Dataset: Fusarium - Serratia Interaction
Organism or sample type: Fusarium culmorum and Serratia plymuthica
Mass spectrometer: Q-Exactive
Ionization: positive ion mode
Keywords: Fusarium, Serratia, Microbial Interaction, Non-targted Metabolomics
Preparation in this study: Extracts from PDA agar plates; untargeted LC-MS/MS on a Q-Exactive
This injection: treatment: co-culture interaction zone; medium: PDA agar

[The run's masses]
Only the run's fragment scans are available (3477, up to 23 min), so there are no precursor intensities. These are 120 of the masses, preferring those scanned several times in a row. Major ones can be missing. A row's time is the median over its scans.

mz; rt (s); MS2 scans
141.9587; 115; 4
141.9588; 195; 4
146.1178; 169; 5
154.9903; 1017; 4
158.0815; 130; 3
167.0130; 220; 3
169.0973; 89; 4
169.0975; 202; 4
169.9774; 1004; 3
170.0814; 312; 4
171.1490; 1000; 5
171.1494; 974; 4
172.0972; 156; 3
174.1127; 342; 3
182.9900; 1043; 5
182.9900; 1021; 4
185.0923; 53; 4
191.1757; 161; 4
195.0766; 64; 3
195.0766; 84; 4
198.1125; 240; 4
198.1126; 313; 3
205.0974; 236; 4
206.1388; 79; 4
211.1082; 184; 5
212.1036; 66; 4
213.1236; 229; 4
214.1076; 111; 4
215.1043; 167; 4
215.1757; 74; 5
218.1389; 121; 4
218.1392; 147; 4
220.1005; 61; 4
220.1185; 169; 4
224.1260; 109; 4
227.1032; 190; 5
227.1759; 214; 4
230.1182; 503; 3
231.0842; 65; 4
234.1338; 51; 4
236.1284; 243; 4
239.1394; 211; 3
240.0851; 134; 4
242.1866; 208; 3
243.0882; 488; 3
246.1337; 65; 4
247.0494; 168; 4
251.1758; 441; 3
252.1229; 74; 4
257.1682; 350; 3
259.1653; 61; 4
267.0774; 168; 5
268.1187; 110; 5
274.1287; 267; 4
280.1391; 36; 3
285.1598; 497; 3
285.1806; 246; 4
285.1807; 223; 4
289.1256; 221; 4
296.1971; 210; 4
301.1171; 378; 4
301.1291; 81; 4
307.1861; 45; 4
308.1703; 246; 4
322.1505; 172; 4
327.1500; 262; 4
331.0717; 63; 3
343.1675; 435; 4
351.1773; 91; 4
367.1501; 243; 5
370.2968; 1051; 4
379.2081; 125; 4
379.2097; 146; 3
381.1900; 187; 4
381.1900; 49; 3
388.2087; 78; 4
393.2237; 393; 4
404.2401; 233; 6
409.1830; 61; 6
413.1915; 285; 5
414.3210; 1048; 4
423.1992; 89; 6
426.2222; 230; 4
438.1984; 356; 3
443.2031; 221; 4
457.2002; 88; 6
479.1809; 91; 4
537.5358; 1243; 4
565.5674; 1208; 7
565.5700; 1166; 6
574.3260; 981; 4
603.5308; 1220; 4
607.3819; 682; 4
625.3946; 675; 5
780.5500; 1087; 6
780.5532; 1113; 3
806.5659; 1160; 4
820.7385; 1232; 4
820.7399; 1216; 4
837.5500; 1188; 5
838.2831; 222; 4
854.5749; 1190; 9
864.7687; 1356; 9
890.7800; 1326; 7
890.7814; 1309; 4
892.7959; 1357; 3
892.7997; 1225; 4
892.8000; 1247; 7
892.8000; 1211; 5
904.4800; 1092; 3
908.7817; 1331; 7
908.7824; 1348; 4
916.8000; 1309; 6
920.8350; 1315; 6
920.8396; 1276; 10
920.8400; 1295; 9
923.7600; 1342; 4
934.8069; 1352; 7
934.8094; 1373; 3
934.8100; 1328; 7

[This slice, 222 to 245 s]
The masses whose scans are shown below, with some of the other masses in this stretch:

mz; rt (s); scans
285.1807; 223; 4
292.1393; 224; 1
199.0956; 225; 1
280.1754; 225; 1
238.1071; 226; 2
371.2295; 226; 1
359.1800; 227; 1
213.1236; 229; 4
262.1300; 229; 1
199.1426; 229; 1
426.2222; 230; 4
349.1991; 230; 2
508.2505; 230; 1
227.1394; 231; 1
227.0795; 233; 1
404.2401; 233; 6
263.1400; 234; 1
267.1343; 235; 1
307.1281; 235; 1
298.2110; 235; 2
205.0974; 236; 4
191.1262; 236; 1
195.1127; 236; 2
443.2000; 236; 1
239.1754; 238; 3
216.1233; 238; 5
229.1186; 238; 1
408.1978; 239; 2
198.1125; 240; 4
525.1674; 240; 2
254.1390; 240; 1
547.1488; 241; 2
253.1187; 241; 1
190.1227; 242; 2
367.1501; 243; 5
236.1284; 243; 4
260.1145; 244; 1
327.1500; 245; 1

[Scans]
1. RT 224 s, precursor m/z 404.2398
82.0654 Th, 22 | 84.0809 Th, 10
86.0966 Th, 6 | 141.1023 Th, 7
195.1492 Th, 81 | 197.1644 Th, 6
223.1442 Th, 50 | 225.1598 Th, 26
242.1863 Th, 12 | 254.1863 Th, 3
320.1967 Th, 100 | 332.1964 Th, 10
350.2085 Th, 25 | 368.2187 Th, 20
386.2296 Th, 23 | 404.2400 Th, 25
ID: C18H34N3O7+; most likely C18H33N3O7 as [M+H]+. No structure assigned. (p = 0.89). Class: Carboxylic acids and derivatives.
Peaks:
- 404.2400 = precursor
- 386.2296 = C18H32N3O6+ loss of H2O
- 368.2187 = C18H30N3O5+ loss of 2 H2O
- 350.2085 = C18H28N3O4+ loss of 3 H2O
- 332.1964 = C18H26N3O3+
- 320.1967 = C17H26N3O3+
- 242.1863 = C12H24N3O2+ loss of C6H10O5
- 225.1598 = C12H21N2O2+ loss of C6H13NO5
- 223.1442 = C12H19N2O2+ loss of C6H15NO5
- 197.1644 = C11H21N2O+
- 195.1492 = C11H19N2O+
- 141.1023 = C7H13N2O+
- 86.0966 = C5H12N+
- 84.0809 = C5H10N+
- 82.0654 = C5H8N+

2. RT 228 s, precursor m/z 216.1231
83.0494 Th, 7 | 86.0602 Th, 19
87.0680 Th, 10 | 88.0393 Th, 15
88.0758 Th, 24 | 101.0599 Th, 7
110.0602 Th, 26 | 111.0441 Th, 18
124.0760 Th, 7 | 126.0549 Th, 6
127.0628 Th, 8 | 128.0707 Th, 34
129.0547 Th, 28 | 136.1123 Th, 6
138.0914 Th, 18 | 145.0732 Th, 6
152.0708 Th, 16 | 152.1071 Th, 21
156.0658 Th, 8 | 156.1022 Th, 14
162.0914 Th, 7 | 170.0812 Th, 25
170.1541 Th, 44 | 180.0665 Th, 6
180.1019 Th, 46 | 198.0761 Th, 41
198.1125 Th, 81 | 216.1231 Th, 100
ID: Tentative composition C10H18NO4+. (p = 0.56).
Peaks:
- 216.1231 = precursor
- 198.1125 = C10H16NO3+ loss of H2O
- 180.1019 = C10H14NO2+ loss of 2 H2O
- 170.0812 = C8H12NO3+ loss of C2H6O
- 162.0914 = C10H12NO+ loss of 3 H2O
- 156.1022 = C8H14NO2+ loss of C2H4O2
- 156.0658 = C7H10NO3+ loss of C3H8O
- 152.1071 = C9H14NO+ loss of CH2O2 + H2O
- 152.0708 = C8H10NO2+
- 138.0914 = C8H12NO+ loss of C2H6O3
- 136.1123 = C9H14N+ loss of CH4O4
- 129.0547 = C6H9O3+ loss of C4H9NO
- 128.0707 = C6H10NO2+ loss of C4H8O2
- 126.0549 = C6H8NO2+ loss of C4H10O2
- 124.0760 = C7H10NO+ loss of C3H8O3
- 111.0441 = C6H7O2+ loss of C4H11NO2
- 110.0602 = C6H8NO+ loss of C4H10O3
- 101.0599 = C5H9O2+ loss of C5H9NO2
- 88.0758 = C4H10NO+ loss of C6H8O3
- 88.0393 = C3H6NO2+ loss of C7H12O2
- 86.0602 = C4H8NO+ loss of C6H10O3
- 83.0494 = C5H7O+ loss of C5H11NO3

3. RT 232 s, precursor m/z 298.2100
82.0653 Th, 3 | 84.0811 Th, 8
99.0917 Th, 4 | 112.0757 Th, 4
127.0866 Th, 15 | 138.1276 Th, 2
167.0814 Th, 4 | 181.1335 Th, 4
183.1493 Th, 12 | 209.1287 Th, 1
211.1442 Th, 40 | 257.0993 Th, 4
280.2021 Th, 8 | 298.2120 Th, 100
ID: By mass alone: 99.0917 C5H11N2+, 84.0811 C5H10N+, 82.0653 C5H8N+. Often a marker: 84.0811 (lysine or pipecolate immonium); isomers are possible. Candidate ion formulas, none certain: C13H29N3NaO3+ 0.10. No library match.

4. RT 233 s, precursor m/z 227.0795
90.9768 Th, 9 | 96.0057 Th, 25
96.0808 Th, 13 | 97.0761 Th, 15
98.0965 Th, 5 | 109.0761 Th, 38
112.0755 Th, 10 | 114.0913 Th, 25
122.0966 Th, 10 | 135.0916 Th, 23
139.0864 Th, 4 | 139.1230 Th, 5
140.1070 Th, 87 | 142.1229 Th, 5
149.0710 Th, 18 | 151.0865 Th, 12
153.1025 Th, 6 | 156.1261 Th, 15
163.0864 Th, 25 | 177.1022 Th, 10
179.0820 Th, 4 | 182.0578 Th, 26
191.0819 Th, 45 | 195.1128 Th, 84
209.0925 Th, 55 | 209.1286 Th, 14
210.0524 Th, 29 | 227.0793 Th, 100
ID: Ion formula C11H12N2NaO2+; adduct and structure open. This scan alone may not settle the call.

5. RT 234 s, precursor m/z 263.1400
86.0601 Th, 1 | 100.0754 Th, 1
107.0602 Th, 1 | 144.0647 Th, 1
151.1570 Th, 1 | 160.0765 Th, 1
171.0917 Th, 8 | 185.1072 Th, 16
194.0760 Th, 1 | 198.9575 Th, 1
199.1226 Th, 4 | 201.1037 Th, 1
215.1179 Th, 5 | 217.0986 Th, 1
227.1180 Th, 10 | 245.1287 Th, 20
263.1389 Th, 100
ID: C14H19N2O3+; most likely C14H18N2O3 as [M+H]+. No structure assigned. (p = 0.86).
Peaks:
- 263.1389 = precursor
- 245.1287 = C14H17N2O2+ loss of H2O
- 227.1180 = C14H15N2O+ loss of 2 H2O
- 215.1179 = C13H15N2O+ loss of CH4O2
- 199.1226 = C13H15N2+ loss of CH2O2 + H2O
- 185.1072 = C12H13N2+ loss of C2H6O3
- 171.0917 = C11H11N2+ loss of C3H8O3
- 160.0765 = C10H10NO+ loss of C4H9NO2
- 144.0647 = C6H10NO3+ loss of C8H9N
- 100.0754 = C5H10NO+ loss of C9H9NO2
- 86.0601 = C4H8NO+ loss of C10H11NO2

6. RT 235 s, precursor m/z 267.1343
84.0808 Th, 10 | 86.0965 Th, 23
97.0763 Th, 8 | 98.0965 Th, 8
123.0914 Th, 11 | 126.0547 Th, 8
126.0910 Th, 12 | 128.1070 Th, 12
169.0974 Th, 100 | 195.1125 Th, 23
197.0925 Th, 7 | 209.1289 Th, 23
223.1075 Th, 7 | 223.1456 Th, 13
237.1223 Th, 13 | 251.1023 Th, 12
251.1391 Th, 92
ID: [M+H]+ of C13H18N2O4; probably H-Thr-Phe-OH, CC(O)C(N)C(=O)NC(Cc1ccccc1)C(=O)O or a near isomer. (p = 0.73). Class: Carboxylic acids and derivatives. This scan alone may not settle the call.
Peaks:
- 251.1023 = C12H15N2O4+ loss of CH4
- 237.1223 = C12H17N2O3+ loss of CH2O
- 223.1456 = C12H19N2O2+ loss of CO2
- 223.1075 = C11H15N2O3+ loss of C2H4O
- 209.1289 = C11H17N2O2+ loss of C2H2O2
- 197.0925 = C9H13N2O3+ loss of C4H6O
- 195.1125 = C10H15N2O2+ loss of C3H4O2
- 169.0974 = C8H13N2O2+ loss of C5H6O2
- 128.1070 = C7H14NO+ loss of C6H5NO3
- 126.0910 = C7H12NO+ loss of C6H7NO3
- 126.0547 = C6H8NO2+ loss of C7H11NO2
- 123.0914 = C7H11N2+ loss of C6H8O4
- 98.0965 = C6H12N+ loss of C7H7NO4
- 97.0763 = C5H9N2+ loss of C8H10O4
- 86.0965 = C5H12N+ loss of C8H7NO4
- 84.0808 = C5H10N+ loss of C8H9NO4

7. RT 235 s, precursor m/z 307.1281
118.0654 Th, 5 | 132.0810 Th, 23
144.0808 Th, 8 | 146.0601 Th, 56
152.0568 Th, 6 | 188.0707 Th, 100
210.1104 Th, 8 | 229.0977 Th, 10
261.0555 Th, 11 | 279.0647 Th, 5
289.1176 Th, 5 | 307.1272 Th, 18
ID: C15H19N2O5+; most likely C15H18N2O5 as [M+H]+. No structure assigned. (p = 0.98). Class: Carboxylic acids and derivatives.
Peaks:
- 307.1272 = precursor
- 289.1176 = C15H17N2O4+ loss of H2O
- 229.0977 = C13H13N2O2+ loss of C2H6O3
- 188.0707 = C11H10NO2+ loss of C4H9NO3
- 146.0601 = C9H8NO+ loss of C6H11NO4
- 144.0808 = C10H10N+ loss of C5H9NO5
- 132.0810 = C9H10N+ loss of C6H9NO5
- 118.0654 = C8H8N+ loss of C7H11NO5

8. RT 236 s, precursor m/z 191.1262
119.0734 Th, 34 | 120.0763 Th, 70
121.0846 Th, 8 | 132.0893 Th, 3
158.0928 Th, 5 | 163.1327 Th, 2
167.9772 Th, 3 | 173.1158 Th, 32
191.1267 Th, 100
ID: Ion formula C12H16NO+; adduct and structure open. The selected precursor is its M+1 isotope peak.

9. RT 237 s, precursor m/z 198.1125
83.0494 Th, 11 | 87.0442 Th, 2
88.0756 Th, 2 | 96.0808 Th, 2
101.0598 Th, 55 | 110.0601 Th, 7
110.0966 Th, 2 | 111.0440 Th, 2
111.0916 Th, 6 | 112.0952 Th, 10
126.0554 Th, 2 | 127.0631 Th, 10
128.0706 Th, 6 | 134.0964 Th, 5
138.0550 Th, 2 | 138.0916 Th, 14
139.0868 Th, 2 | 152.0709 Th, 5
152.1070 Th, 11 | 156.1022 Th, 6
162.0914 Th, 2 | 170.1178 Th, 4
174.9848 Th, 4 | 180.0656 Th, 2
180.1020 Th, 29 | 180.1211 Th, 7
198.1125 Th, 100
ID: Ion formula C10H16NO3+; adduct and structure open. (p = 1.00).
Peaks:
- 198.1125 = precursor
- 180.1020 = C10H14NO2+ loss of H2O
- 170.1178 = C9H16NO2+ loss of CO
- 162.0914 = C10H12NO+ loss of 2 H2O
- 156.1022 = C8H14NO2+ loss of C2H2O
- 152.1070 = C9H14NO+ loss of CH2O2
- 152.0709 = C8H10NO2+ loss of C2H6O
- 138.0916 = C8H12NO+ loss of C2H4O2
- 138.0550 = C7H8NO2+ loss of C3H8O
- 134.0964 = C9H12N+ loss of CH2O2 + H2O
- 128.0706 = C6H10NO2+ loss of C4H6O
- 110.0966 = C7H12N+ loss of C3H4O3
- 110.0601 = C6H8NO+ loss of C4H8O2
- 101.0598 = C5H9O2+ loss of C5H7NO
- 83.0494 = C5H7O+ loss of C5H9NO2

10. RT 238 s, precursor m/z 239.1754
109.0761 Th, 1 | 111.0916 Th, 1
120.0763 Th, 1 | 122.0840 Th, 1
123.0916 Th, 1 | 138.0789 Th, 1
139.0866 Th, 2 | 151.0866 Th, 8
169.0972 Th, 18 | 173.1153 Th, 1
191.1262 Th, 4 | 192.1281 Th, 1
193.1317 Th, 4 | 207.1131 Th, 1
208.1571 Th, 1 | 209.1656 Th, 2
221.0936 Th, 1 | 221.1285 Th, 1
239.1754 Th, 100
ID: Tentative composition C13H23N2O2+. (p = 0.65).
Peaks:
- 239.1754 = precursor
- 209.1656 = C12H21N2O+ loss of CH2O
- 169.0972 = C8H13N2O2+ loss of C5H10
- 151.0866 = C8H11N2O+ loss of C5H12O
- 139.0866 = C7H11N2O+ loss of C6H12O

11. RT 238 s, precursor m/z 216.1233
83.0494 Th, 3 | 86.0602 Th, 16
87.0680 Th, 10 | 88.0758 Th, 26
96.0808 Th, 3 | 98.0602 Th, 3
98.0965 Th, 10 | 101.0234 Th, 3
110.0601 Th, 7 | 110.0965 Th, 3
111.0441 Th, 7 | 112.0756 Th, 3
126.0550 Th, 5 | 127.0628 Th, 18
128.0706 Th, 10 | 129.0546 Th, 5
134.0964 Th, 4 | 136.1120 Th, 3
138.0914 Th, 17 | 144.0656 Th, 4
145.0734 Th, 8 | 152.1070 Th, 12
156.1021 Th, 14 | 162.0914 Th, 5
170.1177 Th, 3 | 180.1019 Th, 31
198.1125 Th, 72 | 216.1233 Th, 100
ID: Ion formula C10H18NO4+; adduct and structure open. (p = 1.00).
Peaks:
- 216.1233 = precursor
- 198.1125 = C10H16NO3+ loss of H2O
- 180.1019 = C10H14NO2+ loss of 2 H2O
- 170.1177 = C9H16NO2+ loss of CH2O2
- 162.0914 = C10H12NO+ loss of 3 H2O
- 156.1021 = C8H14NO2+ loss of C2H4O2
- 152.1070 = C9H14NO+ loss of CH2O2 + H2O
- 144.0656 = C6H10NO3+ loss of C4H8O
- 138.0914 = C8H12NO+ loss of C2H6O3
- 134.0964 = C9H12N+
- 129.0546 = C6H9O3+ loss of C4H9NO
- 128.0706 = C6H10NO2+ loss of C4H8O2
- 126.0550 = C6H8NO2+ loss of C4H10O2
- 112.0756 = C6H10NO+ loss of C4H8O3
- 111.0441 = C6H7O2+ loss of C4H11NO2
- 110.0965 = C7H12N+ loss of C3H6O4
- 110.0601 = C6H8NO+ loss of C4H10O3
- 101.0234 = C4H5O3+ loss of C6H13NO
- 98.0965 = C6H12N+ loss of C4H6O4
- 98.0602 = C5H8NO+ loss of C5H10O3
- 88.0758 = C4H10NO+ loss of C6H8O3
- 86.0602 = C4H8NO+ loss of C6H10O3

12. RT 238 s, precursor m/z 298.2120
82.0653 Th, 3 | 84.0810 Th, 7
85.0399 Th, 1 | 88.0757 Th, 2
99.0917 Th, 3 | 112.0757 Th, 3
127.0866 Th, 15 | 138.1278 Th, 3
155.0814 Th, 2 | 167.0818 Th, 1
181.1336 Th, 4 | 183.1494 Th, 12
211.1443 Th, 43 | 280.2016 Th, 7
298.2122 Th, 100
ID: Tentative composition C15H28N3O3+. (p = 0.81).
Peaks:
- 298.2122 = precursor
- 280.2016 = C15H26N3O2+ loss of H2O
- 211.1443 = C11H19N2O2+ loss of C4H9NO
- 183.1494 = C10H19N2O+ loss of C5H9NO2
- 181.1336 = C10H17N2O+ loss of C5H11NO2
- 155.0814 = C7H11N2O2+ loss of C8H17NO
- 138.1278 = C9H16N+ loss of C6H12N2O3
- 127.0866 = C6H11N2O+ loss of C9H17NO2
- 112.0757 = C6H10NO+ loss of C9H18N2O2
- 99.0917 = C5H11N2+ loss of C10H17NO3
- 88.0757 = C4H10NO+
- 84.0810 = C5H10N+
- 82.0653 = C5H8N+

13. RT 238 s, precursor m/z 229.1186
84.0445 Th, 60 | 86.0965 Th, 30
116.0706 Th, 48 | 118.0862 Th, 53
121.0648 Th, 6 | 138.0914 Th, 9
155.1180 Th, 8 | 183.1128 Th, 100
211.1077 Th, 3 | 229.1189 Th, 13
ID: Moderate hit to Pyroglutamylvaline, CC(C)C(NC(=O)C1CCC(=O)N1)C(=O)O; C10H16N2O4 as [M+H]+. The formula is firmer than the structure. (Organic acids and derivatives / Carboxylic acids and derivatives).
Peaks:
- 229.1189 = precursor
- 211.1077 = C10H15N2O3+ loss of H2O
- 183.1128 = C9H15N2O2+ loss of CH2O2
- 155.1180 = C8H15N2O+ loss of C2H2O3
- 138.0914 = C8H12NO+ loss of C2H5NO3
- 118.0862 = C5H12NO2+ loss of C5H5NO2
- 116.0706 = C5H10NO2+ loss of C5H7NO2
- 86.0965 = C5H12N+ loss of C5H5NO4
- 84.0445 = C4H6NO+ loss of C6H11NO3

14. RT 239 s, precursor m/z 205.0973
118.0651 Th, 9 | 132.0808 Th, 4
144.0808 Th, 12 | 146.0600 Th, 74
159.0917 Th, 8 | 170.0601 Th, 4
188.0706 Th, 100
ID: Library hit: Tryptophan; C11H12N2O2; [M+H]+; NC(Cc1c[nH]c2ccccc12)C(=O)O. Could also be O=C(O)CNCc1c[nH]c2ccccc12.
Peaks:
- 188.0706 = C11H10NO2+ loss of NH3
- 170.0601 = C11H8NO+ loss of H2O + NH3
- 159.0917 = C10H11N2+ loss of CH2O2
- 146.0600 = C9H8NO+ loss of C2H5NO
- 144.0808 = C10H10N+ loss of CH3NO2
- 132.0808 = C9H10N+ loss of C2H3NO2
- 118.0651 = C8H8N+ loss of C3H5NO2

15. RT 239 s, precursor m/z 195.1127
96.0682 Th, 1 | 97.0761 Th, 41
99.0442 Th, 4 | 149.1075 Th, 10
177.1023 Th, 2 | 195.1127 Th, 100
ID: Ion formula C10H15N2O2+; adduct and structure open. (p = 0.99).
Peaks:
- 195.1127 = precursor
- 177.1023 = C10H13N2O+ loss of H2O
- 149.1075 = C9H13N2+ loss of CH2O2
- 99.0442 = C5H7O2+ loss of C5H8N2
- 97.0761 = C5H9N2+ loss of C5H6O2

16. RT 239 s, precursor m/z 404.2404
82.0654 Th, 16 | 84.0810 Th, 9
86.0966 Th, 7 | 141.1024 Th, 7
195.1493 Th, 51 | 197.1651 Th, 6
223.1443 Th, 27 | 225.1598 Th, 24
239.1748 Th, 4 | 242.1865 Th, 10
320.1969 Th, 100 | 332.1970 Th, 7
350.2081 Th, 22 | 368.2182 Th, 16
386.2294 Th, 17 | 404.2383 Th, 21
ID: C18H34N3O7+; most likely C18H33N3O7 as [M+H]+. No structure assigned. (p = 0.89). Class: Carboxylic acids and derivatives.
Peaks:
- 404.2383 = precursor
- 386.2294 = C18H32N3O6+ loss of H2O
- 368.2182 = C18H30N3O5+ loss of 2 H2O
- 350.2081 = C18H28N3O4+ loss of 3 H2O
- 332.1970 = C18H26N3O3+
- 320.1969 = C17H26N3O3+
- 242.1865 = C12H24N3O2+ loss of C6H10O5
- 225.1598 = C12H21N2O2+ loss of C6H13NO5
- 223.1443 = C12H19N2O2+ loss of C6H15NO5
- 197.1651 = C11H21N2O+
- 195.1493 = C11H19N2O+
- 141.1024 = C7H13N2O+
- 86.0966 = C5H12N+
- 84.0810 = C5H10N+
- 82.0654 = C5H8N+

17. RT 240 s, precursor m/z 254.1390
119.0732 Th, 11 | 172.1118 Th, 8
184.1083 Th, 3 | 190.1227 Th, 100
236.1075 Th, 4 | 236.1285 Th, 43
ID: C13H20NO4+; most likely C13H19NO4 as [M+H]+. No structure assigned. (p = 0.98). Class: Carboxylic acids and derivatives.
Peaks:
- 236.1285 = C13H18NO3+ loss of H2O
- 190.1227 = C12H16NO+ loss of CH2O2 + H2O
- 172.1118 = C12H14N+
- 119.0732 = C8H9N+•

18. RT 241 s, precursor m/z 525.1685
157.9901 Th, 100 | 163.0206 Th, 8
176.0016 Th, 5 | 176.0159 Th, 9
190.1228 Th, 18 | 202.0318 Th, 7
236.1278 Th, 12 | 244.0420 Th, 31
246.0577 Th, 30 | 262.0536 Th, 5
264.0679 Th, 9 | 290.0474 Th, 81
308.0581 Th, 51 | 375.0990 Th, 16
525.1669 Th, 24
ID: Candidate ion formulas, none certain: C27H29N2O7S+ 0.21. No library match.

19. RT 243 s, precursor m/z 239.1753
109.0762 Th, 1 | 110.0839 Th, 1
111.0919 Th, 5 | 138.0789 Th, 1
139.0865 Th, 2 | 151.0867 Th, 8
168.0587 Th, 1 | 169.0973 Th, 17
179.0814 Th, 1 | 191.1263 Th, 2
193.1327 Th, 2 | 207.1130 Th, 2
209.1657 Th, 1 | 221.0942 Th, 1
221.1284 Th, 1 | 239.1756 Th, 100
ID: Tentative composition C13H23N2O2+. (p = 0.65).
Peaks:
- 239.1756 = precursor
- 209.1657 = C12H21N2O+ loss of CH2O
- 193.1327 = C11H17N2O+ loss of C2H6O
- 169.0973 = C8H13N2O2+ loss of C5H10
- 151.0867 = C8H11N2O+ loss of C5H12O
- 139.0865 = C7H11N2O+ loss of C6H12O
- 111.0919 = C6H11N2+ loss of C7H12O2
- 109.0762 = C6H9N2+ loss of C7H14O2

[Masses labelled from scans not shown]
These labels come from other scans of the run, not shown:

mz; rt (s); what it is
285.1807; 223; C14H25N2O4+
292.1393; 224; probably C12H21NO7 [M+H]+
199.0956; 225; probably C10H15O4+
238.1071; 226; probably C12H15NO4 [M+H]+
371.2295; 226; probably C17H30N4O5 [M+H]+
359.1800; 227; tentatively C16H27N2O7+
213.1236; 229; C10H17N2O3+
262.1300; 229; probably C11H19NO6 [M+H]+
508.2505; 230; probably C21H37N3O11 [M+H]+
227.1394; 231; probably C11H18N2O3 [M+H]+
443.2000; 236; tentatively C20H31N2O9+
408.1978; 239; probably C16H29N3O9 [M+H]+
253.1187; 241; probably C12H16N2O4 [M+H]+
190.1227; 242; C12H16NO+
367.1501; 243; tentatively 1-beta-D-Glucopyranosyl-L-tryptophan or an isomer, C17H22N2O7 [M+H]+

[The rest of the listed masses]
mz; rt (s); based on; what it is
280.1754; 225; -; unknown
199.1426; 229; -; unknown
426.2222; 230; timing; probably [M+Na]+ of the molecule that gives 404.2401 (C18H33N3O7)
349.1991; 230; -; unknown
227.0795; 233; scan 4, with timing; probably [M+Na]+ of the molecule that gives 205.0974 (putatively Tryptophan or an isomer)
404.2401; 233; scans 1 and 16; probably C18H33N3O7 [M+H]+
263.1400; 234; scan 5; probably C14H18N2O3 [M+H]+
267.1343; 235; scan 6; likely H-Thr-Phe-OH or an isomer, C13H18N2O4 [M+H]+
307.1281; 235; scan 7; probably C15H18N2O5 [M+H]+
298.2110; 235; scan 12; tentatively C15H28N3O3+
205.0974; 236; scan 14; putatively Tryptophan or an isomer, C11H12N2O2 [M+H]+
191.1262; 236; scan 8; perhaps an isotope peak of C12H16NO+
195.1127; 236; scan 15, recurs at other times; C10H15N2O2+ (perhaps background, or a peak's tail)
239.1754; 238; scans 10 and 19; tentatively C13H23N2O2+
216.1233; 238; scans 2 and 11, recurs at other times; tentatively C10H18NO4+ (perhaps background, or a peak's tail)
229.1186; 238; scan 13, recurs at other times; tentatively Pyroglutamylvaline or an isomer, C10H16N2O4 [M+H]+ (perhaps background, or a peak's tail)
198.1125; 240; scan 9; C10H16NO3+
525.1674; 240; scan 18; unknown
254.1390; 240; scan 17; probably C13H19NO4 [M+H]+
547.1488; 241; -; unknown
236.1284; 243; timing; probably [M+H-H2O]+ of the molecule that gives 254.1390 (C13H19NO4)
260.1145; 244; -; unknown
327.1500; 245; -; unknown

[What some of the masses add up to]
- At 233 s, 2 masses probably come from one molecule, C18H33N3O7: 404.2401 [M+H]+ and 426.2222 [M+Na]+.
- At 236 s, 2 masses probably come from one molecule, putatively Tryptophan or an isomer (C11H12N2O2): 205.0974 [M+H]+ and 227.0795 [M+Na]+.
- At 240 s, 2 masses probably come from one molecule, C13H19NO4: 254.1390 [M+H]+ and 236.1284 [M+H-H2O]+.